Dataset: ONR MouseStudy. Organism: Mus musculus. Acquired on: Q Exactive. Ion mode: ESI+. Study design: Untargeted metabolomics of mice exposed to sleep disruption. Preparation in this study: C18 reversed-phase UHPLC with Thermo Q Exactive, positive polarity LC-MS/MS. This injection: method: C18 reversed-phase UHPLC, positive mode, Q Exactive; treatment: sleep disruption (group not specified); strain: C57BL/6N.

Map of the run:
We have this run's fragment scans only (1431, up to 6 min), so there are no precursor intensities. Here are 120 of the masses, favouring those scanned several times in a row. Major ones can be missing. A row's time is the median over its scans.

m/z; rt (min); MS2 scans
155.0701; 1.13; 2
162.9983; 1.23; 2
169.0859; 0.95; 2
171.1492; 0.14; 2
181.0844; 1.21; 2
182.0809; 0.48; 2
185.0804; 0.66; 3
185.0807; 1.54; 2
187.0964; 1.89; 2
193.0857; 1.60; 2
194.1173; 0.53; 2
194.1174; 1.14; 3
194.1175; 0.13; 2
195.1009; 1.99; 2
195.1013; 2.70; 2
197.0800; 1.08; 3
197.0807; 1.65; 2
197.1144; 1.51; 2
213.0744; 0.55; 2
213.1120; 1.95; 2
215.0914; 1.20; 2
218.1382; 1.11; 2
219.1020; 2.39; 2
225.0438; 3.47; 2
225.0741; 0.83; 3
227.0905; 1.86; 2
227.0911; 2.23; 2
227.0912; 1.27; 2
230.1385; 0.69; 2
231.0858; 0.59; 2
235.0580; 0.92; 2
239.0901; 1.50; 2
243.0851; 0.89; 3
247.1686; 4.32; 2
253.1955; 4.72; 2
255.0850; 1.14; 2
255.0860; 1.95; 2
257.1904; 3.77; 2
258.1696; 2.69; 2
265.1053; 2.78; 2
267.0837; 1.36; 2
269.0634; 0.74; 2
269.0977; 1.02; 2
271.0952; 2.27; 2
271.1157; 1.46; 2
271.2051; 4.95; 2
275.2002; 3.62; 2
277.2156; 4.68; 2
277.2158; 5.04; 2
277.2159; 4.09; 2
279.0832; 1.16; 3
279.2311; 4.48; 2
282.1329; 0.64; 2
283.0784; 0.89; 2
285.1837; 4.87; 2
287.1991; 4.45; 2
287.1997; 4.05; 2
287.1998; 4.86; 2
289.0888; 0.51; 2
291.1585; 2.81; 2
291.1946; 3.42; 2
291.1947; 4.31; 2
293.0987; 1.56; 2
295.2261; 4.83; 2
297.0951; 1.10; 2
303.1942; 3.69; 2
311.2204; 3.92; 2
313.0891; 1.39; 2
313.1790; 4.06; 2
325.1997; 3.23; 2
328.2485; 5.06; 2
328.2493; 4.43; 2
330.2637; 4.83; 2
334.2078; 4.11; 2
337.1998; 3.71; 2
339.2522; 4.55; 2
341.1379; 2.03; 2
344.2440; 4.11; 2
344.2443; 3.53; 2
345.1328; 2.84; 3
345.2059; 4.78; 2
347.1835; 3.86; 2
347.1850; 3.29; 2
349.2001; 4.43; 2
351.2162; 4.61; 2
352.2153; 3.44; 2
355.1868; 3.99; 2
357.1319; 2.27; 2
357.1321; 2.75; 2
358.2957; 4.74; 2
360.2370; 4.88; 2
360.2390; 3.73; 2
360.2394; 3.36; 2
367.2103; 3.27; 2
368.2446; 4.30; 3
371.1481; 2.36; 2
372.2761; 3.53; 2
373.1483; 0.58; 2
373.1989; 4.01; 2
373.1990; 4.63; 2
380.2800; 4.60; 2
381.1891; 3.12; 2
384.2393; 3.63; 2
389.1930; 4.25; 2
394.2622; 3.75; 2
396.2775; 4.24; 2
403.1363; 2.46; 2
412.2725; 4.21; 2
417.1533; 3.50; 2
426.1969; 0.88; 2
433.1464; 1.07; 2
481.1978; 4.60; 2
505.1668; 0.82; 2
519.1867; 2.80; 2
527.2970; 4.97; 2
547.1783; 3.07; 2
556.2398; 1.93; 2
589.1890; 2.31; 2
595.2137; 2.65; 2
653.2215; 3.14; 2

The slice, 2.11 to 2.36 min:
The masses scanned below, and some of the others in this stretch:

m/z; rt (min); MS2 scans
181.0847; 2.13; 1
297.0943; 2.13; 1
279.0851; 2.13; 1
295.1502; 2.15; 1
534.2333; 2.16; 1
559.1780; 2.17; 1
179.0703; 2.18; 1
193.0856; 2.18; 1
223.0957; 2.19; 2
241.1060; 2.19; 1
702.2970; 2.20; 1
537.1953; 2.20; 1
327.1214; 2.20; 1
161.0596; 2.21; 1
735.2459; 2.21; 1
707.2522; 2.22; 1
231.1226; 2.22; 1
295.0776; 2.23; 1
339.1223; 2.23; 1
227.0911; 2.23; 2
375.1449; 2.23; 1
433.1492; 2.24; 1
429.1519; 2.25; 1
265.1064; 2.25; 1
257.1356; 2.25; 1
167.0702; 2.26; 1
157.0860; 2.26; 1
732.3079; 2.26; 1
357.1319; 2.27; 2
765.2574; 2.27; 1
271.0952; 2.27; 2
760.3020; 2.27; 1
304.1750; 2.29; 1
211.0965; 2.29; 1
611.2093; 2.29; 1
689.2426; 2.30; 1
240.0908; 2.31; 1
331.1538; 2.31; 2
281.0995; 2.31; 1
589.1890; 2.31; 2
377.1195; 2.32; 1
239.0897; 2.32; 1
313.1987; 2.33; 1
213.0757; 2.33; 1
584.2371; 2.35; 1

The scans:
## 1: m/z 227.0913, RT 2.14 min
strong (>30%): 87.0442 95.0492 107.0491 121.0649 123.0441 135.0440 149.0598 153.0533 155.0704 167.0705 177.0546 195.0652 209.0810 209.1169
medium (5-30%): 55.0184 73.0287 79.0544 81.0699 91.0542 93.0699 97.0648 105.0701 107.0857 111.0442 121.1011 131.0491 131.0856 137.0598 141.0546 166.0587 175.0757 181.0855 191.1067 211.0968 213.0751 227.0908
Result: Likely formula C11H14O5 ([M+H]+, ion C11H15O5+). (p = 0.84).
Peaks: 55.0184 C3H3O+; 73.0287 C3H5O2+; 79.0544 C6H7+; 81.0699 C6H9+; 87.0442 C4H7O2+; 91.0542 C7H7+; 93.0699 C7H9+; 95.0492 C6H7O+; 97.0648 C6H9O+; 105.0701 C8H9+; 107.0491 C7H7O+; 107.0857 C8H11+; 111.0442 C6H7O2+; 121.0649 C8H9O+; 121.1011 C9H13+; 123.0441 C7H7O2+; 131.0491 C9H7O+; 131.0856 C10H11+ (loss of CH4O5); 135.0440 C8H7O2+ (loss of C3H8O3); 137.0598 C8H9O2+ (loss of C3H6O3); 141.0546 C7H9O3+ (loss of C4H6O2); 149.0598 C9H9O2+ (loss of C2H6O3); 155.0704 C8H11O3+ (loss of C3H4O2); 167.0705 C9H11O3+ (loss of C2H4O2); 177.0546 C10H9O3+; 181.0855 C10H13O3+ (loss of CH2O2); 195.0652 C10H11O4+ (loss of CH4O); 209.0810 C11H13O4+ (loss of H2O); 213.0751 C10H13O5+ (loss of CH2); 227.0908 C11H15O5+ precursor
Possible structures for C11H14O5 [M+H]+ (probability): Sarracenin, COC(=O)C1=COC2OC3CC1C2C(C)O3 (0.08); COC(=O)C1=COC2OCC3CC(O)C1C32 (0.07); COC(=O)C1=COC(C)C2COC(=O)CC12 (0.05); none of these (0.80)

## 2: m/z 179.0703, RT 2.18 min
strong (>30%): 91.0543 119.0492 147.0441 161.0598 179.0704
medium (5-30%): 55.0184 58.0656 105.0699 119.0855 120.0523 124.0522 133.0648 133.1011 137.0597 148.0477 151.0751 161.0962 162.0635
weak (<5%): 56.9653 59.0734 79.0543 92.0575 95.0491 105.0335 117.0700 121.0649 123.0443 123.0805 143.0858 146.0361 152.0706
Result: C10H10O3, seen as [M+H]+. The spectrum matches Coniferyl aldehyde, COc1cc(C=CC=O)ccc1O (MSI level 2).
Peaks: 55.0184 C3H3O+; 79.0543 C6H7+; 91.0543 C7H7+ benzyl/tropylium; 95.0491 C6H7O+ (loss of C4H4O2); 105.0699 C8H9+ (loss of C2H2O3); 119.0492 C8H7O+ (loss of C2H4O2); 121.0649 C8H9O+ (loss of C2H2O2); 123.0443 C7H7O2+ (*c1ccc(O)c(OC)c1); 123.0805 C8H11O+ (loss of C2O2); 133.0648 C9H9O+ (loss of CH2O2); 137.0597 C8H9O2+ (loss of C2H2O); 147.0441 C9H7O2+ coumaroyl acylium; 151.0751 C9H11O2+ (loss of CO); 161.0598 C10H9O2+ (loss of H2O); 179.0704 C10H11O3+ precursor

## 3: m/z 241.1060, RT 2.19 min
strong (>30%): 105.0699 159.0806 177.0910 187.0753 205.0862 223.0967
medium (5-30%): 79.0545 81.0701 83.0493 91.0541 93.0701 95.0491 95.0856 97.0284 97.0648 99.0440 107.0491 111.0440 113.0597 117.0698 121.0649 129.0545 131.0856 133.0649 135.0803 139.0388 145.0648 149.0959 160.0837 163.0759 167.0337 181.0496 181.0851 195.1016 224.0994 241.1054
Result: Likely formula C12H16O5 ([M+H]+, ion C12H17O5+). (p = 0.94).
Peaks: 79.0545 C6H7+; 81.0701 C6H9+; 83.0493 C5H7O+; 91.0541 C7H7+; 93.0701 C7H9+; 95.0491 C6H7O+; 95.0856 C7H11+; 97.0284 C5H5O2+; 97.0648 C6H9O+; 99.0440 C5H7O2+; 105.0699 C8H9+; 107.0491 C7H7O+; 111.0440 C6H7O2+; 113.0597 C6H9O2+; 117.0698 C9H9+; 121.0649 C8H9O+; 129.0545 C6H9O3+; 131.0856 C10H11+; 133.0649 C9H9O+; 135.0803 C9H11O+; 139.0388 C7H7O3+; 145.0648 C10H9O+; 149.0959 C10H13O+ (loss of C2H4O4); 159.0806 C11H11O+; 163.0759 C10H11O2+ (loss of C2H6O3); 167.0337 C8H7O4+ (loss of C4H10O); 177.0910 C11H13O2+ (loss of CH2O2 + H2O); 181.0496 C9H9O4+ (loss of C3H8O); 181.0851 C10H13O3+ (loss of C2H4O2); 187.0753 C12H11O2+ (loss of 3 H2O); 195.1016 C11H15O3+ (loss of CH2O2); 205.0862 C12H13O3+ (loss of 2 H2O); 223.0967 C12H15O4+ (loss of H2O); 241.1054 C12H17O5+ precursor

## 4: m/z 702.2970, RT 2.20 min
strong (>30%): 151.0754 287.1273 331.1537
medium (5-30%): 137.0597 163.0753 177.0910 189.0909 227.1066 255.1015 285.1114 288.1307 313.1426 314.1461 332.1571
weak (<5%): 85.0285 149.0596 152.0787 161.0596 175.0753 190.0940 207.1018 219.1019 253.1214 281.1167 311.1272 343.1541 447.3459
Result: Likely formula C32H44O16 ([M+NH4]+, ion C32H48NO16+). (p = 0.96). Class: 2-arylbenzofuran flavonoids.
Peaks: 85.0285 C4H5O2+; 137.0597 C8H9O2+; 149.0596 C9H9O2+; 151.0754 C9H11O2+; 163.0753 C10H11O2+; 177.0910 C11H13O2+; 189.0909 C12H13O2+; 219.1019 C13H15O3+; 227.1066 C15H15O2+; 255.1015 C16H15O3+; 285.1114 C17H17O4+; 287.1273 C17H19O4+; 313.1426 C19H21O4+; 331.1537 C19H23O5+

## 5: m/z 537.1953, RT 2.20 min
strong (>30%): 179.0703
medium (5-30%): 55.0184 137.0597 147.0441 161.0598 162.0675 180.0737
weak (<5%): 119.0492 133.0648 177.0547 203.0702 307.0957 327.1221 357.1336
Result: Likely formula C26H32O12 ([M+H]+, ion C26H33O12+). (p = 0.74).
Peaks: 55.0184 C3H3O+; 119.0492 C8H7O+; 133.0648 C9H9O+; 137.0597 C8H9O2+; 147.0441 C9H7O2+; 161.0598 C10H9O2+; 179.0703 C10H11O3+; 203.0702 C12H11O3+

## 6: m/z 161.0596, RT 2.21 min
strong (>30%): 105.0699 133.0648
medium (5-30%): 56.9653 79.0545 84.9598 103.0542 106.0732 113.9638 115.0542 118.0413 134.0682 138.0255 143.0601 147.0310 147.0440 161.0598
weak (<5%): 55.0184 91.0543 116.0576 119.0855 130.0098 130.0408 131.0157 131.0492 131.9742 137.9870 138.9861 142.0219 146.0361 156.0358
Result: Comes out with scan 2, and the two masses fit one molecule, C10H10O3, as [M+H]+ there and [M+H-H2O]+ here. That would make the ion C10H9O2+.
Peaks: 79.0545 C6H7+ (loss of C4H2O2); 91.0543 C7H7+ (loss of C3H2O2); 103.0542 C8H7+ (loss of C2H2O2); 105.0699 C8H9+ (loss of C2O2); 115.0542 C9H7+ (loss of CH2O2); 133.0648 C9H9O+ (loss of CO); 147.0440 C9H7O2+ (loss of CH2); 161.0598 C10H9O2+ precursor

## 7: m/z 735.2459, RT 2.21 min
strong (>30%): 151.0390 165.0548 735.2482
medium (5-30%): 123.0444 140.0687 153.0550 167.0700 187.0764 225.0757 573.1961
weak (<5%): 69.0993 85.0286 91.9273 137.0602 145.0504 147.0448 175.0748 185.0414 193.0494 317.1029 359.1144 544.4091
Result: [M+Na]+ of C33H44O17; probably Medioresinol Di-O-, COc1cc(C2OCC3C(c4cc(OC)c(OC5OC(CO)C(O)C(O)C5O)c(OC)c4)OCC23)ccc1OC1OC(CO)C(O)C(O)C1O or a near isomer. (p = 0.76).
Peaks: 85.0286 C4H5O2+; 123.0444 C7H7O2+; 151.0390 C8H7O3+; 153.0550 C8H9O3+; 165.0548 C9H9O3+; 167.0700 C9H11O3+; 187.0764 C12H11O2+; 225.0757 C11H13O5+; 317.1029 C17H17O6+; 735.2482 C33H44NaO17+ precursor
Possible structures for C33H44O17 [M+Na]+ (probability): Medioresinol Di-O-, COc1cc(C2OCC3C(c4cc(OC)c(OC5OC(CO)C(O)C(O)C5O)c(OC)c4)OCC23)ccc1OC1OC(CO)C(O)C(O)C1O (0.15); COc1ccc(C2OCC3C(c4cc(OC)c(OC5OC(CO)C(O)C(O)C5O)c(OC)c4)OCC23)cc1OC1OC(CO)C(O)C(O)C1O (0.03); none of these (0.82)

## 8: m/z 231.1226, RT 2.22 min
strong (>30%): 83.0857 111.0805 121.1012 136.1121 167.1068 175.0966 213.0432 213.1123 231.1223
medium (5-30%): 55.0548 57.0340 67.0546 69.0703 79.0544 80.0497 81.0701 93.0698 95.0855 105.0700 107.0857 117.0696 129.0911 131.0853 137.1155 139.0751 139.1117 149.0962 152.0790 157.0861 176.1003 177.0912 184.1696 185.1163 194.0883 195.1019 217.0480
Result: Likely formula C11H18O5 ([M+H]+, ion C11H19O5+). (p = 0.84).
Peaks: 55.0548 C4H7+; 57.0340 C3H5O+; 67.0546 C5H7+; 69.0703 C5H9+; 79.0544 C6H7+; 81.0701 C6H9+; 83.0857 C6H11+; 93.0698 C7H9+; 95.0855 C7H11+; 105.0700 C8H9+; 107.0857 C8H11+; 111.0805 C7H11O+; 117.0696 C9H9+; 121.1012 C9H13+; 129.0911 C7H13O2+; 131.0853 C10H11+; 139.0751 C8H11O2+ (loss of C3H8O3); 139.1117 C9H15O+ (loss of C2H4O4); 149.0962 C10H13O+; 157.0861 C8H13O3+ (loss of C3H6O2); 167.1068 C10H15O2+ (loss of CH2O2 + H2O); 175.0966 C8H15O4+ (loss of C3H4O); 177.0912 C11H13O2+ (loss of 3 H2O); 185.1163 C10H17O3+ (loss of CH2O2); 195.1019 C11H15O3+ (loss of 2 H2O); 213.1123 C11H17O4+ (loss of H2O); 231.1223 C11H19O5+ precursor
Possible structures for C11H18O5 [M+H]+ (probability): 8-(oxiran-2-ylmethoxy)-8-oxooctanoic acid, O=C(O)CCCCCCC(=O)OCC1CO1 (0.28); none of these (0.72)

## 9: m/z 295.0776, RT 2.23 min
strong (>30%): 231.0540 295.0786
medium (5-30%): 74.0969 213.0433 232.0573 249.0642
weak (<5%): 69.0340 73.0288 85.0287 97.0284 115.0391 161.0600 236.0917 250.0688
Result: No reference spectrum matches. Formula: undetermined. Small ions: 85.0287 C4H5O2+, 74.0969 C4H12N+, 73.0288 C3H5O2+.

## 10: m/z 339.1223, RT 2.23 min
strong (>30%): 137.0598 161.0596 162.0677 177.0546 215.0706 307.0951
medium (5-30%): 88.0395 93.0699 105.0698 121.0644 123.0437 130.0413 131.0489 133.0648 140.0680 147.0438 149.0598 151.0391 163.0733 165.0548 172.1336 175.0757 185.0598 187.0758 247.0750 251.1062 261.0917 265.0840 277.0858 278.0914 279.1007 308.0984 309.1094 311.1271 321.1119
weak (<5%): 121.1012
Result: The ion is C20H19O5+. (p = 1.00).
Peaks: 93.0699 C7H9+; 105.0698 C8H9+; 121.0644 C8H9O+; 121.1012 C9H13+; 123.0437 C7H7O2+; 130.0413 C9H6O+•; 131.0489 C9H7O+; 133.0648 C9H9O+; 137.0598 C8H9O2+; 147.0438 C9H7O2+; 149.0598 C9H9O2+; 151.0391 C8H7O3+; 161.0596 C10H9O2+; 162.0677 C10H10O2+•; 165.0548 C9H9O3+; 175.0757 C11H11O2+; 177.0546 C10H9O3+; 185.0598 C12H9O2+; 187.0758 C12H11O2+; 215.0706 C13H11O3+; 247.0750 C17H11O2+ (loss of C3H8O3); 251.1062 C17H15O2+ (loss of C3H4O3); 261.0917 C18H13O2+ (loss of C2H6O3); 277.0858 C18H13O3+ (loss of C2H6O2); 279.1007 C18H15O3+ (loss of C2H4O2); 307.0951 C19H15O4+ (loss of CH4O); 311.1271 C19H19O4+ (loss of CO); 321.1119 C20H17O4+ (loss of H2O)

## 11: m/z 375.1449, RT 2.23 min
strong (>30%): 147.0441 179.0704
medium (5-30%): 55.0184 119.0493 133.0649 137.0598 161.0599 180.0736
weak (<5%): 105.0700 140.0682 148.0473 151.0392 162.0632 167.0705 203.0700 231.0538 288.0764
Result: Likely formula C20H22O7 ([M+H]+, ion C20H23O7+). (p = 0.76).
Peaks: 55.0184 C3H3O+; 119.0493 C8H7O+; 133.0649 C9H9O+; 137.0598 C8H9O2+; 147.0441 C9H7O2+; 161.0599 C10H9O2+; 179.0704 C10H11O3+
Possible structures for C20H22O7 [M+H]+ (probability): Erythro-Guaiacylglycerol-beta-coniferyl aldehyde ether, COc1cc(C(O)C(CO)Oc2ccc(C=CC=O)cc2OC)ccc1O (0.21); COc1cc(C(O)C(O)COc2ccc(C=CC=O)cc2OC)ccc1O (0.12); none of these (0.67)

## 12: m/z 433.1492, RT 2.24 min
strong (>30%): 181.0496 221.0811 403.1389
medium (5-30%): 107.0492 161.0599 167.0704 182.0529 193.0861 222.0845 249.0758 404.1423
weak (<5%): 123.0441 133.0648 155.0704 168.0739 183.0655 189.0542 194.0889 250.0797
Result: Likely formula C22H24O9 ([M+H]+, ion C22H25O9+). (p = 0.86).
Peaks: 107.0492 C7H7O+; 133.0648 C9H9O+; 161.0599 C10H9O2+; 167.0704 C9H11O3+; 181.0496 C9H9O4+; 193.0861 C11H13O3+; 221.0811 C12H13O4+; 249.0758 C13H13O5+; 403.1389 C21H23O8+ (loss of CH2O)
Possible structures for C22H24O9 [M+H]+ (probability): C=C(C(=O)c1cc(OC)c(O)c(OC)c1)C(CO)C(=O)c1cc(OC)c(O)c(OC)c1 (0.18); COc1cc(C2OC(=O)C3C(c4cc(OC)c(O)c(OC)c4)OCC23)cc(OC)c1O (in silico) (0.09); none of these (0.73)

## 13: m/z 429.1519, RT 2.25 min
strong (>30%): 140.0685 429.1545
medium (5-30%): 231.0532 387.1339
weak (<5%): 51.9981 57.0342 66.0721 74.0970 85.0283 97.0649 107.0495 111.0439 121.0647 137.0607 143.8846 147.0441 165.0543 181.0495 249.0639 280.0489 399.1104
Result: Ion formula probably C21H26NaO8+. This ion alone may not settle the call.

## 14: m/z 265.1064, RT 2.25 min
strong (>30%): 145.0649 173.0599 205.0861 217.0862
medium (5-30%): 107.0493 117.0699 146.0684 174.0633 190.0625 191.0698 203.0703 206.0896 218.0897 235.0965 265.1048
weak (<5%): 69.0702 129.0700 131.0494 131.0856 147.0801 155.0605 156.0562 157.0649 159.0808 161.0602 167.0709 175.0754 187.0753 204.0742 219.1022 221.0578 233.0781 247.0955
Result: The ion is C14H17O5+. (p = 1.00).
Peaks: 107.0493 C7H7O+; 117.0699 C9H9+; 145.0649 C10H9O+; 173.0599 C11H9O2+ (loss of C3H8O3); 190.0625 C11H10O3+•; 191.0698 C11H11O3+ (loss of C3H6O2); 203.0703 C12H11O3+ (loss of C2H6O2); 205.0861 C12H13O3+ (loss of C2H4O2); 217.0862 C13H13O3+ (loss of CH4O2); 235.0965 C13H15O4+ (loss of CH2O); 265.1048 C14H17O5+ precursor

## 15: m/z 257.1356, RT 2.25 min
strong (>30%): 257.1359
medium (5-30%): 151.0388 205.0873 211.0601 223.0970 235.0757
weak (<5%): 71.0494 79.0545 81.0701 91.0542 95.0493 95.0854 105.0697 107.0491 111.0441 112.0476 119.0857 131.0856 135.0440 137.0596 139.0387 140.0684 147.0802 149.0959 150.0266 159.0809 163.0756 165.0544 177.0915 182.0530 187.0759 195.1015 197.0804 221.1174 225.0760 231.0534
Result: The ion is C11H22NaO5+. This ion alone may not settle the call.

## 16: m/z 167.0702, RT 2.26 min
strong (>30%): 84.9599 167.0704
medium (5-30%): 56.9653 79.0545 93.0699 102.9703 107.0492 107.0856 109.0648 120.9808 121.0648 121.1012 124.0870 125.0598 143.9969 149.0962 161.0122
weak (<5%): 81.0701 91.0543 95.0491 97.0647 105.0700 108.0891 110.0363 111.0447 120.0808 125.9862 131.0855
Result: Likely formula C9H10O3 ([M+H]+, ion C9H11O3+).

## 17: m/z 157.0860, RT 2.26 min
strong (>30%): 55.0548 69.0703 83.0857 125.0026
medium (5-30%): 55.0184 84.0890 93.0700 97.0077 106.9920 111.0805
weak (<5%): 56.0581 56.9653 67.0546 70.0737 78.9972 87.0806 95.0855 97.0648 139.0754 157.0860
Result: The ion is C8H13O3+. (p = 1.00).
Peaks: 55.0184 C3H3O+; 55.0548 C4H7+; 69.0703 C5H9+ (loss of C3H4O3); 83.0857 C6H11+ (loss of C2H2O3); 93.0700 C7H9+ (loss of CH2O2 + H2O); 111.0805 C7H11O+ (loss of CH2O2); 157.0860 C8H13O3+ precursor

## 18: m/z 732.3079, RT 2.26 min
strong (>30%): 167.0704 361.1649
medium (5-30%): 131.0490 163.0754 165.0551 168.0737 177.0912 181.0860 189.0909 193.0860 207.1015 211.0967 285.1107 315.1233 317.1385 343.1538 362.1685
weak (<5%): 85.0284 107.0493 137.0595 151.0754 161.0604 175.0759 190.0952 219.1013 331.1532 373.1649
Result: Likely formula C33H46O17 ([M+NH4]+, ion C33H50NO17+). (p = 0.97).
Peaks: 131.0490 C9H7O+; 137.0595 C8H9O2+; 161.0604 C10H9O2+; 163.0754 C10H11O2+; 165.0551 C9H9O3+; 167.0704 C9H11O3+; 175.0759 C11H11O2+; 177.0912 C11H13O2+; 181.0860 C10H13O3+; 189.0909 C12H13O2+; 193.0860 C11H13O3+; 207.1015 C12H15O3+; 211.0967 C11H15O4+; 285.1107 C17H17O4+; 315.1233 C18H19O5+; 317.1385 C18H21O5+; 331.1532 C19H23O5+; 343.1538 C20H23O5+; 361.1649 C20H25O6+; 373.1649 C21H25O6+

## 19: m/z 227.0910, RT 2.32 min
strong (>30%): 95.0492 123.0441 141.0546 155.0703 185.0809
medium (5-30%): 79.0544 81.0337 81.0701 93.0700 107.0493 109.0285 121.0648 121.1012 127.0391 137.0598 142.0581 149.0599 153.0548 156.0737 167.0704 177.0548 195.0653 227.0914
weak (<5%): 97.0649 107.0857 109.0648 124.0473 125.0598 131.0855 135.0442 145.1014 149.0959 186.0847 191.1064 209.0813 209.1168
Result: The ion is C11H15O5+. (p = 0.98).
Peaks: 79.0544 C6H7+; 81.0337 C5H5O+; 81.0701 C6H9+; 93.0700 C7H9+; 95.0492 C6H7O+; 97.0649 C6H9O+; 107.0493 C7H7O+; 107.0857 C8H11+; 109.0285 C6H5O2+; 109.0648 C7H9O+; 121.0648 C8H9O+; 121.1012 C9H13+; 123.0441 C7H7O2+; 125.0598 C7H9O2+; 127.0391 C6H7O3+; 135.0442 C8H7O2+ (loss of C3H8O3); 137.0598 C8H9O2+ (loss of C3H6O3); 141.0546 C7H9O3+ (loss of C4H6O2); 149.0599 C9H9O2+ (loss of C2H6O3); 149.0959 C10H13O+ (loss of CH2O4); 153.0548 C8H9O3+ (loss of C3H6O2); 155.0703 C8H11O3+ (loss of C3H4O2); 167.0704 C9H11O3+ (loss of C2H4O2); 177.0548 C10H9O3+; 185.0809 C9H13O4+ (loss of C2H2O); 195.0653 C10H11O4+ (loss of CH4O); 209.0813 C11H13O4+ (loss of H2O); 227.0914 C11H15O5+ precursor

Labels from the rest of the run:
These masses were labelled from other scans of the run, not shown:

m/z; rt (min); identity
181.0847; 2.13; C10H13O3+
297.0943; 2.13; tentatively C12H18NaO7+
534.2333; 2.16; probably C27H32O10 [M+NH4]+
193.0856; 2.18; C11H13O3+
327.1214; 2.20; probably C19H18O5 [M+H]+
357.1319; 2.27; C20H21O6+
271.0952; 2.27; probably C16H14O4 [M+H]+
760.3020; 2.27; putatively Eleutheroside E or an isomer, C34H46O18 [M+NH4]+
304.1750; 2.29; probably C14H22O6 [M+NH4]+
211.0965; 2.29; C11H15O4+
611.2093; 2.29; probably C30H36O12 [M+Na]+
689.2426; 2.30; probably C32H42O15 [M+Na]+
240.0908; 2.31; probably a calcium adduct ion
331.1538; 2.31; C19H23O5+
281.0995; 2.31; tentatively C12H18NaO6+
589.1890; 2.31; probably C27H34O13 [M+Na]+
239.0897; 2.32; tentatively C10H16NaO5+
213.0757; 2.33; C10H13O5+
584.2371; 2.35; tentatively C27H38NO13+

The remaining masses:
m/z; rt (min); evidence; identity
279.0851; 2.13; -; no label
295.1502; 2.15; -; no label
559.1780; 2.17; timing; probably [M+Na]+ of the molecule that gives 537.1953 (C26H32O12)
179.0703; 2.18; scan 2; putatively Coniferyl aldehyde, C10H10O3 [M+H]+
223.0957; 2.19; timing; probably [M+H-H2O]+ of the molecule that gives 241.1060 (C12H16O5)
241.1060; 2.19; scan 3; probably C12H16O5 [M+H]+
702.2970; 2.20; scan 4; probably C32H44O16 [M+NH4]+
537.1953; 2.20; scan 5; probably C26H32O12 [M+H]+
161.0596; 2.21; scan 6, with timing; probably [M+H-H2O]+ of the molecule that gives 179.0703 (putatively Coniferyl aldehyde)
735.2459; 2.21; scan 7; likely Medioresinol Di-O- or an isomer, C33H44O17 [M+Na]+
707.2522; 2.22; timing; probably [M+Na]+ of the molecule that gives 702.2970 (C32H44O16)
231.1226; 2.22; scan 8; probably C11H18O5 [M+H]+
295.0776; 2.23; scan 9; no label
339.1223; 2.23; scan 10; C20H19O5+
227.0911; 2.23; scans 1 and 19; probably C11H14O5 [M+H]+
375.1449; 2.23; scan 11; probably C20H22O7 [M+H]+
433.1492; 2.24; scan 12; probably C22H24O9 [M+H]+
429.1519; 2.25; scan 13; tentatively C21H26NaO8+
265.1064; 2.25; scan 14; C14H17O5+
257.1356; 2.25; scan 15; probably C11H22NaO5+
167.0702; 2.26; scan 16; probably C9H10O3 [M+H]+
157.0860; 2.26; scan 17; C8H13O3+
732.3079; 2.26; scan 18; probably C33H46O17 [M+NH4]+
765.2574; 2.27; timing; probably [M+Na]+ of the molecule that gives 760.3020 (putatively Eleutheroside E or an isomer)
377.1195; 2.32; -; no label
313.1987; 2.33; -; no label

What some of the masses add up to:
- At 2.18 min, 2 masses probably come from one molecule, putatively Coniferyl aldehyde (C10H10O3): 179.0703 [M+H]+ and 161.0596 [M+H-H2O]+.
- At 2.19 min, 2 masses probably come from one molecule, C12H16O5: 241.1060 [M+H]+ and 223.0957 [M+H-H2O]+.
- At 2.20 min, 2 masses probably come from one molecule, C32H44O16: 702.2970 [M+NH4]+ and 707.2522 [M+Na]+.
- At 2.20 min, 2 masses probably come from one molecule, C26H32O12: 537.1953 [M+H]+ and 559.1780 [M+Na]+.
- At 2.27 min, 2 masses probably come from one molecule, putatively Eleutheroside E or an isomer (C34H46O18): 760.3020 [M+NH4]+ and 765.2574 [M+Na]+.